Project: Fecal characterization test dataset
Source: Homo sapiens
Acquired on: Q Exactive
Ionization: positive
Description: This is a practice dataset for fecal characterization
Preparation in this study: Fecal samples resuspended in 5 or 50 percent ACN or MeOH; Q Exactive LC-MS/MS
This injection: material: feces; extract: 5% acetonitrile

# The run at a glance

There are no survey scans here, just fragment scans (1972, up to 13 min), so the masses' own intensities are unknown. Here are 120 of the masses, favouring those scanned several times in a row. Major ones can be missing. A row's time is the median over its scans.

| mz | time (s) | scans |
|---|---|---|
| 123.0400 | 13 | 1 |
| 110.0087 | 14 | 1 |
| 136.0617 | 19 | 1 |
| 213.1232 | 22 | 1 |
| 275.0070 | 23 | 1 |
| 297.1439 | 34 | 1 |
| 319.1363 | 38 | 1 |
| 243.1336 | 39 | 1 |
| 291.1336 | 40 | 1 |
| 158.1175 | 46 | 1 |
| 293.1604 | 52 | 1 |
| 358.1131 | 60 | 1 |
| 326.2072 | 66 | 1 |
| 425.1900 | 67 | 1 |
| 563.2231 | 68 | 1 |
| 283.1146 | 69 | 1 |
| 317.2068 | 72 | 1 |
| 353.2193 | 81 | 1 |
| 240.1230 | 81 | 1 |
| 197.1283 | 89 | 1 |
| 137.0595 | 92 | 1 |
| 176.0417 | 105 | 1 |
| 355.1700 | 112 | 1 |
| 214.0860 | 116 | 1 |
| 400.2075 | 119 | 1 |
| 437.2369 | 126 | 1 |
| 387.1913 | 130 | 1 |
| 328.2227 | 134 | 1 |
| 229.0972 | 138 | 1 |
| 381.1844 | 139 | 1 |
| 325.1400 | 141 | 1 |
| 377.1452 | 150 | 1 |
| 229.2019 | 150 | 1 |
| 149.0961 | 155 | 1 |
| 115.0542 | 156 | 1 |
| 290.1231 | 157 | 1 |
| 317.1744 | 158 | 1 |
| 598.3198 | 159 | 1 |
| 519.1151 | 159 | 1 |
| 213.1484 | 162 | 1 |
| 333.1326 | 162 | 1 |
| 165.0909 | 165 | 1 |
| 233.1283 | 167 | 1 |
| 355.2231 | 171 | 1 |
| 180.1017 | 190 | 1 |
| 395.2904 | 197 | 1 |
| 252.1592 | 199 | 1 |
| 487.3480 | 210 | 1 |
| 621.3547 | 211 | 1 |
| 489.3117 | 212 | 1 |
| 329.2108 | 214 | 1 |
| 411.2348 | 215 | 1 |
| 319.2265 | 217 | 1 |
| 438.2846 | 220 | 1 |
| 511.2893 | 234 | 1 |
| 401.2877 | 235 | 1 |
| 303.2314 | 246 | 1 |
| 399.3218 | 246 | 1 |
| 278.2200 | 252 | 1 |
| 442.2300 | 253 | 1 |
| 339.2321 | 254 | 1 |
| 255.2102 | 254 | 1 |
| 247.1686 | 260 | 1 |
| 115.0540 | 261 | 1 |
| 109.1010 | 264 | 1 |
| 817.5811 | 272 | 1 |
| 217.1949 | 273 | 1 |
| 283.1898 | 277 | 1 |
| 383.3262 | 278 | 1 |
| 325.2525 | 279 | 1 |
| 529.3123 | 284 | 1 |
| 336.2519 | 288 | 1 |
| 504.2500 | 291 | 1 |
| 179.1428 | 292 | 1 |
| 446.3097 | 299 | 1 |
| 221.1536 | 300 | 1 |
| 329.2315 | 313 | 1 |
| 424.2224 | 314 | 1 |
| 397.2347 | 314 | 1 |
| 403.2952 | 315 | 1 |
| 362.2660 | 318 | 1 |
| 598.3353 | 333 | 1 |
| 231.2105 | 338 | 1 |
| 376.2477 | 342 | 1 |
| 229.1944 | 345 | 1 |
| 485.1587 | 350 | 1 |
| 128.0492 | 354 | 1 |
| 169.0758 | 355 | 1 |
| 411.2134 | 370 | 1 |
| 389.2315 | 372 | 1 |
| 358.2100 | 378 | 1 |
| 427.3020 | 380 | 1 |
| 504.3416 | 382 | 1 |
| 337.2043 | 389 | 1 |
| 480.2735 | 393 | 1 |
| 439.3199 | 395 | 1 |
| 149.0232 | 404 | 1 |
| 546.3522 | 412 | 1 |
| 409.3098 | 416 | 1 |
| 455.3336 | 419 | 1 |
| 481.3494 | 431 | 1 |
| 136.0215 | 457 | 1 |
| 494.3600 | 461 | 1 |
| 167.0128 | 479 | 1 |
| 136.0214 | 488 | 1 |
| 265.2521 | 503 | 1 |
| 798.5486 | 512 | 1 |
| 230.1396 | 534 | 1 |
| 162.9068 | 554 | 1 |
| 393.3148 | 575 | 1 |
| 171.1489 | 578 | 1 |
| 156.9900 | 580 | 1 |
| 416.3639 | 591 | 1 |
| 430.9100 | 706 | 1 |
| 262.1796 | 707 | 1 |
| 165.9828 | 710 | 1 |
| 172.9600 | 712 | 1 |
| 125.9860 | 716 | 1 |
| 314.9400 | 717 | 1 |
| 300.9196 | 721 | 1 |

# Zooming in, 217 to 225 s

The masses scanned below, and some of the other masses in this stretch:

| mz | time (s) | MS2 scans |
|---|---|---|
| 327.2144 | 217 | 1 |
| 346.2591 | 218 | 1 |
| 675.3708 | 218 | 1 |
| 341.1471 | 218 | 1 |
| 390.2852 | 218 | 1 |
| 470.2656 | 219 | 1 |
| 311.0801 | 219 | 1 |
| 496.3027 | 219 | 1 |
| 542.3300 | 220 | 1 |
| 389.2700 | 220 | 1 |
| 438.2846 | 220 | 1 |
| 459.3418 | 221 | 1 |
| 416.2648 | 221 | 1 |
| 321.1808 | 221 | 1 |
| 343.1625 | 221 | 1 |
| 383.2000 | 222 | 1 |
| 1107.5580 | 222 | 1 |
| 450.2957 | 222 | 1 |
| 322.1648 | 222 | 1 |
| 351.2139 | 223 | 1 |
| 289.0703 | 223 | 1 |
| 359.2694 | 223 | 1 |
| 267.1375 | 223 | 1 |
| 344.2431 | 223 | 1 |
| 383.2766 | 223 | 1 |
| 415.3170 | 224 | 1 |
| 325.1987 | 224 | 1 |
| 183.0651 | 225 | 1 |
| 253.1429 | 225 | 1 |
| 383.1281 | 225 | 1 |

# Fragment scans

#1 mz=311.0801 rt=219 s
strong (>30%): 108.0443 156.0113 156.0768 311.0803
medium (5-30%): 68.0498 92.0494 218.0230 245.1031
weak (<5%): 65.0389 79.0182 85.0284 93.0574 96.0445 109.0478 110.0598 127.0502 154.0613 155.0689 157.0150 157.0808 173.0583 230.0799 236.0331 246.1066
[M+H]+ of Sulfadimethoxine (C12H14N4O4S); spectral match. COc1cc(NS(=O)(=O)c2ccc(N)cc2)nc(OC)n1 Alternative with the same formula: Sulfadoxine (COc1ncnc(NS(=O)(=O)c2ccc(N)cc2)c1OC).
Peak formulas, by exact mass:
- 65.0389 C5H5+
- 92.0494 C6H6N+
- 108.0443 C6H6NO+
- 110.0598 C6H8NO+
- 127.0502 C5H7N2O2+
- 154.0613 C6H8N3O2+
- 156.0113 C6H6NO2S+
- 156.0768 C6H10N3O2+
- 218.0230 C6H8N3O4S+ (C6H7N lost)
- 245.1031 C12H13N4O2+ (H2O2S lost)
- 311.0803 C12H15N4O4S+ (precursor)

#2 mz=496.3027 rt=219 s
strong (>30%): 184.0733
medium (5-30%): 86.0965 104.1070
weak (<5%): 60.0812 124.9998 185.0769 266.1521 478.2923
[M+H]+ of PC 15:0, C23H46NO8P. Confidence 0.95.
Peak formulas, by exact mass:
- 86.0965 C5H12N+
- 104.1070 C5H14NO+
- 124.9998 C2H6O4P+
- 184.0733 C5H15NO4P+

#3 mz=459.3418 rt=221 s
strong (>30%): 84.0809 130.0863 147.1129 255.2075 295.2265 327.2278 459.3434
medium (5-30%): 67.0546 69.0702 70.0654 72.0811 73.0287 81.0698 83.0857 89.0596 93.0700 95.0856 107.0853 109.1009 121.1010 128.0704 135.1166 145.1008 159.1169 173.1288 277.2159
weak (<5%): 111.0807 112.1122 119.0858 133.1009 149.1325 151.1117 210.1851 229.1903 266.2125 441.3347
Ion C24H47N2O6+, likely [M+H]+ of C24H46N2O6; structure open. Confidence 0.74.
Peak formulas, by exact mass:
- 67.0546 C5H7+
- 69.0702 C5H9+
- 70.0654 C4H8N+
- 72.0811 C4H10N+
- 73.0287 C3H5O2+
- 81.0698 C6H9+
- 83.0857 C6H11+
- 84.0809 C5H10N+
- 93.0700 C7H9+
- 95.0856 C7H11+
- 107.0853 C8H11+
- 109.1009 C8H13+
- 111.0807 C7H11O+
- 112.1122 C7H14N+
- 119.0858 C9H11+
- 121.1010 C9H13+
- 128.0704 C6H10NO2+
- 130.0863 C6H12NO2+
- 133.1009 C10H13+
- 135.1166 C10H15+
- 145.1008 C11H13+
- 147.1129 C6H15N2O2+
- 149.1325 C11H17+
- 159.1169 C12H15+
- 173.1288 C8H17N2O2+
- 210.1851 C13H24NO+
- 229.1903 C12H25N2O2+
- 255.2075 C14H27N2O2+
- 266.2125 C16H28NO2+
- 295.2265 C18H31O3+
- 327.2278 C17H31N2O4+
- 459.3434 C24H47N2O6+ (precursor)

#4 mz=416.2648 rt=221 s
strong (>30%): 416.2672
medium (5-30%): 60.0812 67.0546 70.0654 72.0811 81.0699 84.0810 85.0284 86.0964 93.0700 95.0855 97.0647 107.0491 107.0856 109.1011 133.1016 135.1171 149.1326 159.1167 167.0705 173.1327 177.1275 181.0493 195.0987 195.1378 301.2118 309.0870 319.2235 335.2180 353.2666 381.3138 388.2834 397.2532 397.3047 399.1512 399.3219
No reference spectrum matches. Ranked ion formulas (unconfirmed): C21H38NO7+ 0.75. Top candidate: [M+H]+ of C21H37NO7. If C21H38NO7+: peaks explained: 195.1378 C12H19O2+, 181.0493 C9H9O4+, 177.1275 C12H17O+, 173.1327 C13H17+, 167.0705 C9H11O3+, 159.1167 C12H15+, 149.1326 C11H17+, 135.1171 C10H15+, 133.1016 C10H13+, 109.1011 C8H13+, 107.0856 C8H11+, 107.0491 C7H7O+, 97.0647 C6H9O+, 95.0855 C7H11+, 93.0700 C7H9+, 86.0964 C5H12N+, 85.0284 C4H5O2+, 84.0810 C5H10N+, 81.0699 C6H9+, 72.0811 C4H10N+, 70.0654 C4H8N+, 67.0546 C5H7+, 60.0812 C3H10N+.

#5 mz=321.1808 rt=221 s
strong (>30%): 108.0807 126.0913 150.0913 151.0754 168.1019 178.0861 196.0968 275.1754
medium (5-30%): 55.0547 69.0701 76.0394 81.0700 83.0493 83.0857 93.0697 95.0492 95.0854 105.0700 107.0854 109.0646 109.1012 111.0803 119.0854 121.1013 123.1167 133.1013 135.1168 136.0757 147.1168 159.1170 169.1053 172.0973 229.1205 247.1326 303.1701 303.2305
Ion C17H25N2O4+, likely [M+H]+ of C17H24N2O4; structure open. This scan alone may not settle the call. Confidence 0.81.
Peak formulas, by exact mass:
- 55.0547 C4H7+
- 69.0701 C5H9+
- 76.0394 C2H6NO2+
- 81.0700 C6H9+
- 83.0493 C5H7O+
- 83.0857 C6H11+
- 93.0697 C7H9+
- 95.0492 C6H7O+
- 95.0854 C7H11+
- 105.0700 C8H9+
- 107.0854 C8H11+
- 108.0807 C7H10N+
- 109.0646 C7H9O+
- 109.1012 C8H13+
- 111.0803 C7H11O+
- 119.0854 C9H11+
- 121.1013 C9H13+
- 123.1167 C9H15+
- 126.0913 C7H12NO+
- 133.1013 C10H13+
- 135.1168 C10H15+
- 136.0757 C8H10NO+
- 147.1168 C11H15+
- 150.0913 C9H12NO+
- 151.0754 C9H11O2+
- 159.1170 C12H15+
- 168.1019 C9H14NO2+
- 172.0973 C8H14NO3+
- 178.0861 C10H12NO2+
- 196.0968 C10H14NO3+
- 247.1326 C15H19O3+ (C2H6N2O lost)
- 275.1754 C16H23N2O2+ (CH2O2 lost)
- 303.1701 C17H23N2O3+ (H2O lost)

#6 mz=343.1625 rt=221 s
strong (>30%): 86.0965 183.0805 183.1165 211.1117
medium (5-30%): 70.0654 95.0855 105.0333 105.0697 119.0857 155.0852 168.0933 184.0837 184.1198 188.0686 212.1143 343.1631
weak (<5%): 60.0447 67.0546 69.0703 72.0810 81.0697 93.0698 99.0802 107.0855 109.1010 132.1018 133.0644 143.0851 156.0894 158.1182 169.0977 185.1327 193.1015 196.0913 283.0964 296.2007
Comes out with scan 5, and together they fit one molecule, C17H24N2O4, as [M+H]+ there and [M+Na]+ here. So this ion is probably C17H24N2NaO4+.
Peak formulas, by exact mass:
- 70.0654 C4H8N+
- 86.0965 C5H12N+
- 95.0855 C7H11+
- 99.0802 C6H11O+
- 105.0333 C7H5O+
- 105.0697 C8H9+
- 107.0855 C8H11+
- 119.0857 C9H11+
- 155.0852 C12H11+
- 168.0933 C13H12+•
- 183.0805 C13H11O+
- 183.1165 C14H15+
- 188.0686 C9H11NNaO2+
- 211.1117 C15H15O+
- 343.1631 C17H24N2NaO4+ (precursor)

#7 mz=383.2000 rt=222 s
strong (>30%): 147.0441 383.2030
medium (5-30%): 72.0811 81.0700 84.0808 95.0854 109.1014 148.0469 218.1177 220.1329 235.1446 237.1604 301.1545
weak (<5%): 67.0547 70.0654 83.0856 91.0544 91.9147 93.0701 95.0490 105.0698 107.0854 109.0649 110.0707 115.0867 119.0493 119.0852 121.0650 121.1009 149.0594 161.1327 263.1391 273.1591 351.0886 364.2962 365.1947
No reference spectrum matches. Ranked ion formulas (unconfirmed): C19H31N2O4S+ 0.21. Fragments with one fitting formula: 109.1014 C8H13+, 95.0854 C7H11+, 84.0808 C5H10N+, 81.0700 C6H9+, 72.0811 C4H10N+.

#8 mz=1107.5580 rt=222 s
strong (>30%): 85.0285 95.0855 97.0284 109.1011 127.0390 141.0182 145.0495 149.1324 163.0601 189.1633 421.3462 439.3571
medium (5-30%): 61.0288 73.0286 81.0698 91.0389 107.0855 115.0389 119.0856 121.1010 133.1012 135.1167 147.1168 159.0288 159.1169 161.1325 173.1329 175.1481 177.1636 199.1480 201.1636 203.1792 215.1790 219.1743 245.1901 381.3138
Tentatively CC1(C)CC2C3=CCC4C5(C)CCC(OC6OC(C(=O)O)C(O)C(O)C6OC6OC(CO)C(O)C(O)C6OC6OC(CO)C(O)C(O)C6O)C(C)(CO)C5CCC4(C)C3(C)CCC2(C)C(OC2OCC(O)C(O)C2O)C1O or a related isomer (C53H86O24, [M+H]+). Confidence 0.53.
Peak formulas, by exact mass:
- 61.0288 C2H5O2+
- 73.0286 C3H5O2+
- 81.0698 C6H9+
- 85.0285 C4H5O2+
- 91.0389 C3H7O3+
- 95.0855 C7H11+
- 97.0284 C5H5O2+
- 107.0855 C8H11+
- 109.1011 C8H13+
- 115.0389 C5H7O3+
- 119.0856 C9H11+
- 121.1010 C9H13+
- 127.0390 C6H7O3+
- 133.1012 C10H13+
- 135.1167 C10H15+
- 141.0182 C6H5O4+
- 145.0495 C6H9O4+
- 147.1168 C11H15+
- 149.1324 C11H17+
- 159.0288 C6H7O5+
- 159.1169 C12H15+
- 161.1325 C12H17+
- 163.0601 C6H11O5+
- 173.1329 C13H17+
- 175.1481 C13H19+
- 177.1636 C13H21+
- 189.1633 C14H21+
- 199.1480 C15H19+
- 201.1636 C15H21+
- 203.1792 C15H23+
- 215.1790 C16H23+
- 219.1743 C15H23O+
- 245.1901 C17H25O+
- 381.3138 C27H41O+
- 421.3462 C30H45O+
- 439.3571 C30H47O2+

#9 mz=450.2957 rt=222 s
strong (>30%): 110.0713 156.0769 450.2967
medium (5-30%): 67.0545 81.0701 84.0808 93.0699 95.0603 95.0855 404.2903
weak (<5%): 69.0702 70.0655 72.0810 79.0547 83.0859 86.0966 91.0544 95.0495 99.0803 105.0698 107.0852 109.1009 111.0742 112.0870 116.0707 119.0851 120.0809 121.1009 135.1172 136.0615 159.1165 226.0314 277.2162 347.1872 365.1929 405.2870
Best ion formula, uncertain: C24H40N3O5+. Confidence 0.58.
Peak formulas, by exact mass:
- 67.0545 C5H7+
- 81.0701 C6H9+
- 84.0808 C5H10N+
- 93.0699 C7H9+
- 95.0603 C5H7N2+
- 95.0855 C7H11+
- 110.0713 C5H8N3+
- 156.0769 C6H10N3O2+
- 404.2903 C23H38N3O3+ (CH2O2 lost)
- 450.2967 C24H40N3O5+ (precursor)

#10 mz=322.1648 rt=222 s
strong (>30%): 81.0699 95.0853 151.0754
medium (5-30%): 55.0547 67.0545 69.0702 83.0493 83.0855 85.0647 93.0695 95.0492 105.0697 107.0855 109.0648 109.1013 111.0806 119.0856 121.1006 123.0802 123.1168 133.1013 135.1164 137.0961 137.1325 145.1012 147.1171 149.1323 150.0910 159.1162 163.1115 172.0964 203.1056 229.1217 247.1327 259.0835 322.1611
Best ion formula, uncertain: C17H24NO5+. Confidence 0.68.
Peak formulas, by exact mass:
- 55.0547 C4H7+
- 67.0545 C5H7+
- 69.0702 C5H9+
- 81.0699 C6H9+
- 83.0493 C5H7O+
- 83.0855 C6H11+
- 85.0647 C5H9O+
- 93.0695 C7H9+
- 95.0492 C6H7O+
- 95.0853 C7H11+
- 105.0697 C8H9+
- 107.0855 C8H11+
- 109.0648 C7H9O+
- 109.1013 C8H13+
- 111.0806 C7H11O+
- 119.0856 C9H11+
- 121.1006 C9H13+
- 123.0802 C8H11O+
- 123.1168 C9H15+
- 133.1013 C10H13+
- 135.1164 C10H15+
- 137.0961 C9H13O+
- 137.1325 C10H17+
- 145.1012 C11H13+
- 147.1171 C11H15+
- 149.1323 C11H17+
- 150.0910 C9H12NO+
- 151.0754 C9H11O2+
- 159.1162 C12H15+
- 163.1115 C11H15O+
- 172.0964 C8H14NO3+
- 203.1056 C13H15O2+
- 229.1217 C15H17O2+ (C2H7NO3 lost)
- 247.1327 C15H19O3+ (C2H5NO2 lost)
- 322.1611 C17H24NO5+ (precursor)

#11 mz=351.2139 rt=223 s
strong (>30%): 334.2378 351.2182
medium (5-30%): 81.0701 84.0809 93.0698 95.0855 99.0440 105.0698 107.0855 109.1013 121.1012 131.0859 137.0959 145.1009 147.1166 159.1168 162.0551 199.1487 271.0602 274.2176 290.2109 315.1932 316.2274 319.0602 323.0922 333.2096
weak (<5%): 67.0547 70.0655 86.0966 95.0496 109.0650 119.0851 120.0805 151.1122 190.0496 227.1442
Best ion formula, uncertain: C20H31O5+.

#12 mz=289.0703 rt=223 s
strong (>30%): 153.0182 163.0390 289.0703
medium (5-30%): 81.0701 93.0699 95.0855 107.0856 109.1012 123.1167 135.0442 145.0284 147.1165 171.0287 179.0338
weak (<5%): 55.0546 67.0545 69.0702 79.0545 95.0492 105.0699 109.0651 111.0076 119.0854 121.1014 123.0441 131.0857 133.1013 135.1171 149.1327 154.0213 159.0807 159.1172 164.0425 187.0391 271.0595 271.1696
[M+H]+ of C15H12O6; probably Eriodictyol, O=C1CC(c2ccc(O)c(O)c2)Oc2cc(O)cc(O)c21 or a near isomer. Confidence 0.85.
Possible structures for C15H12O6 [M+H]+ (probability):
- Eriodictyol, O=C1CC(c2ccc(O)c(O)c2)Oc2cc(O)cc(O)c21, p=0.45
- 2',3,4,4',6'-pentahydroxychalcone, O=C(C=Cc1ccc(O)c(O)c1)c1c(O)cc(O)cc1O, p=0.22
- none of these, p=0.33
Peak formulas, by exact mass:
- 93.0699 C7H9+
- 123.0441 C7H7O2+
- 135.0442 C8H7O2+
- 145.0284 C9H5O2+
- 153.0182 C7H5O4+
- 163.0390 C9H7O3+
- 171.0287 C7H7O5+
- 179.0338 C9H7O4+
- 289.0703 C15H13O6+ (precursor)

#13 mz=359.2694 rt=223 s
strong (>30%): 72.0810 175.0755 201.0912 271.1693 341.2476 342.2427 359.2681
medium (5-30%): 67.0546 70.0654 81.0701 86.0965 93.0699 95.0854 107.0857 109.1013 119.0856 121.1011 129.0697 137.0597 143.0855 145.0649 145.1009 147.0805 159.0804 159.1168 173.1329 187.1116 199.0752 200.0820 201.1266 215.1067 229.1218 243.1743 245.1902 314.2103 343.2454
Level 4: C22H34N2O2 | [M+H]+.
Peak formulas, by exact mass:
- 67.0546 C5H7+
- 70.0654 C4H8N+
- 72.0810 C4H10N+
- 81.0701 C6H9+
- 86.0965 C5H12N+
- 93.0699 C7H9+
- 95.0854 C7H11+
- 107.0857 C8H11+
- 109.1013 C8H13+
- 119.0856 C9H11+
- 121.1011 C9H13+
- 129.0697 C10H9+
- 137.0597 C8H9O2+
- 143.0855 C11H11+
- 145.0649 C10H9O+
- 145.1009 C11H13+
- 147.0805 C10H11O+
- 159.0804 C11H11O+
- 159.1168 C12H15+
- 173.1329 C13H17+
- 175.0755 C11H11O2+
- 187.1116 C13H15O+
- 201.0912 C13H13O2+
- 201.1266 C14H17O+
- 215.1067 C14H15O2+
- 229.1218 C15H17O2+
- 243.1743 C17H23O+
- 245.1902 C17H25O+
- 271.1693 C18H23O2+ (C4H12N2 lost)
- 314.2103 C20H28NO2+ (C2H7N lost)
- 342.2427 C22H32NO2+ (NH3 lost)
- 359.2681 C22H35N2O2+ (precursor)

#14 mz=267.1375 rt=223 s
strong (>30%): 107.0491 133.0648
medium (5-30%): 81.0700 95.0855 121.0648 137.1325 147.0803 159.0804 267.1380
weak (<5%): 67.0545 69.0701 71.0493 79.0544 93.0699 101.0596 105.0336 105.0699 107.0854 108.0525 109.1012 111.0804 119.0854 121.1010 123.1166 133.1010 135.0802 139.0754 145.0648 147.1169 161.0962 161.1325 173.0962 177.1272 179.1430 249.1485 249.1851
Ion C18H19O2+, likely [M+H]+ of C18H18O2; structure open. Confidence 0.75.
Possible structures for C18H18O2 [M+H]+ (probability):
- 4b,5,6,10b,11,12-hexahydrochrysene-2,8-diol, Oc1ccc2c(c1)CCC1c3ccc(O)cc3CCC21, p=0.08
- Oc1ccc2c(c1)CCC1(C2)Cc2ccc(O)cc2C1, p=0.05
- Oc1ccc2c(c1)CC1(CC2)Cc2ccc(O)cc2C1, p=0.04
- none of these, p=0.83
Peak formulas, by exact mass:
- 71.0493 C4H7O+
- 81.0700 C6H9+
- 93.0699 C7H9+
- 95.0855 C7H11+
- 107.0491 C7H7O+
- 109.1012 C8H13+
- 121.0648 C8H9O+
- 133.0648 C9H9O+
- 147.0803 C10H11O+
- 159.0804 C11H11O+
- 173.0962 C12H13O+ (C6H6O lost)
- 267.1380 C18H19O2+ (precursor)

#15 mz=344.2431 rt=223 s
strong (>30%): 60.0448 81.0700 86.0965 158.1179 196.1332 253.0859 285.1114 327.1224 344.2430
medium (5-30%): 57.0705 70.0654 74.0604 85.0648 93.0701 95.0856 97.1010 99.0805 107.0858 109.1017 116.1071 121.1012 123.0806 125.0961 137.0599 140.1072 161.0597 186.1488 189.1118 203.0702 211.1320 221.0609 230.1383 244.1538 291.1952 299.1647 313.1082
Best ion formula, uncertain: C18H34NO5+. This scan alone may not settle the call. Confidence 0.81.
Peak formulas, by exact mass:
- 57.0705 C4H9+
- 60.0448 C2H6NO+
- 70.0654 C4H8N+
- 74.0604 C3H8NO+
- 81.0700 C6H9+
- 85.0648 C5H9O+
- 86.0965 C5H12N+
- 93.0701 C7H9+
- 95.0856 C7H11+
- 97.1010 C7H13+
- 99.0805 C6H11O+
- 107.0858 C8H11+
- 109.1017 C8H13+
- 116.1071 C6H14NO+
- 121.1012 C9H13+
- 123.0806 C8H11O+
- 125.0961 C8H13O+
- 137.0599 C8H9O2+
- 140.1072 C8H14NO+
- 158.1179 C8H16NO2+
- 161.0597 C10H9O2+
- 186.1488 C10H20NO2+
- 189.1118 C9H17O4+
- 196.1332 C11H18NO2+
- 211.1320 C12H19O3+
- 230.1383 C11H20NO4+
- 244.1538 C12H22NO4+
- 291.1952 C18H27O3+ (2 H2O + NH3 lost)
- 344.2430 C18H34NO5+ (precursor)

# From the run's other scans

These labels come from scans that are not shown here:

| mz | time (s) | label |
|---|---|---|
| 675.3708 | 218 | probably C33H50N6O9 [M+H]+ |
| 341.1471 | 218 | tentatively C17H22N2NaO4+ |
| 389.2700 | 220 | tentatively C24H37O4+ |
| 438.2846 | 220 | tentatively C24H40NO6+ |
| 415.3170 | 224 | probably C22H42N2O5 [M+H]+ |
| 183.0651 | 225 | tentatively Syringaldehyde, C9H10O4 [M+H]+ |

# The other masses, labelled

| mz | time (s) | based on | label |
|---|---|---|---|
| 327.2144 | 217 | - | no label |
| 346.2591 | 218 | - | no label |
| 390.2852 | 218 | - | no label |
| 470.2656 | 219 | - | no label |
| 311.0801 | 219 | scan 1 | putatively Sulfadimethoxine or an isomer, C12H14N4O4S [M+H]+, often an added standard |
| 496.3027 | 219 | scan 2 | PC 15:0, C23H46NO8P [M+H]+ |
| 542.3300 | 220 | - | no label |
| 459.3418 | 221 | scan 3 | probably C24H46N2O6 [M+H]+ |
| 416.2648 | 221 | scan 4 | no label |
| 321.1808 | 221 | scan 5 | probably C17H24N2O4 [M+H]+ |
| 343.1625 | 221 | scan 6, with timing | probably [M+Na]+ of the molecule that gives 321.1808 (C17H24N2O4) |
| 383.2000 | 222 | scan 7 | no label |
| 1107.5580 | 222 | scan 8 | tentatively CC1(C)CC2C3=CCC4C5(C)CCC(OC6OC(C(=O)O)C(O)C(O)C6OC6OC(CO)C(O)C(O)C6OC6OC(CO)C(O)C(O)C6O)C(C)(CO)C5CCC4(C)C3(C)CCC2(C)C(OC2OCC(O)C(O)C2O)C1O or an isomer, C53H86O24 [M+H]+ |
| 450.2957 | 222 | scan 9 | tentatively C24H40N3O5+ |
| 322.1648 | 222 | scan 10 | tentatively C17H24NO5+ |
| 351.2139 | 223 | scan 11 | tentatively C20H31O5+ |
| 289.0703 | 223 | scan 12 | likely Eriodictyol or an isomer, C15H12O6 [M+H]+ |
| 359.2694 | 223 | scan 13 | probably C22H34N2O2 [M+H]+ |
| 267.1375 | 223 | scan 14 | probably C18H18O2 [M+H]+ |
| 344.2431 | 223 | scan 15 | tentatively C18H34NO5+ |
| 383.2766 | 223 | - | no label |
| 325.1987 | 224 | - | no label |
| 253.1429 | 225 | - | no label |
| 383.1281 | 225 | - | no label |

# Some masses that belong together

- At 221 s, 2 masses probably come from one molecule, C17H24N2O4: 321.1808 [M+H]+ and 343.1625 [M+Na]+.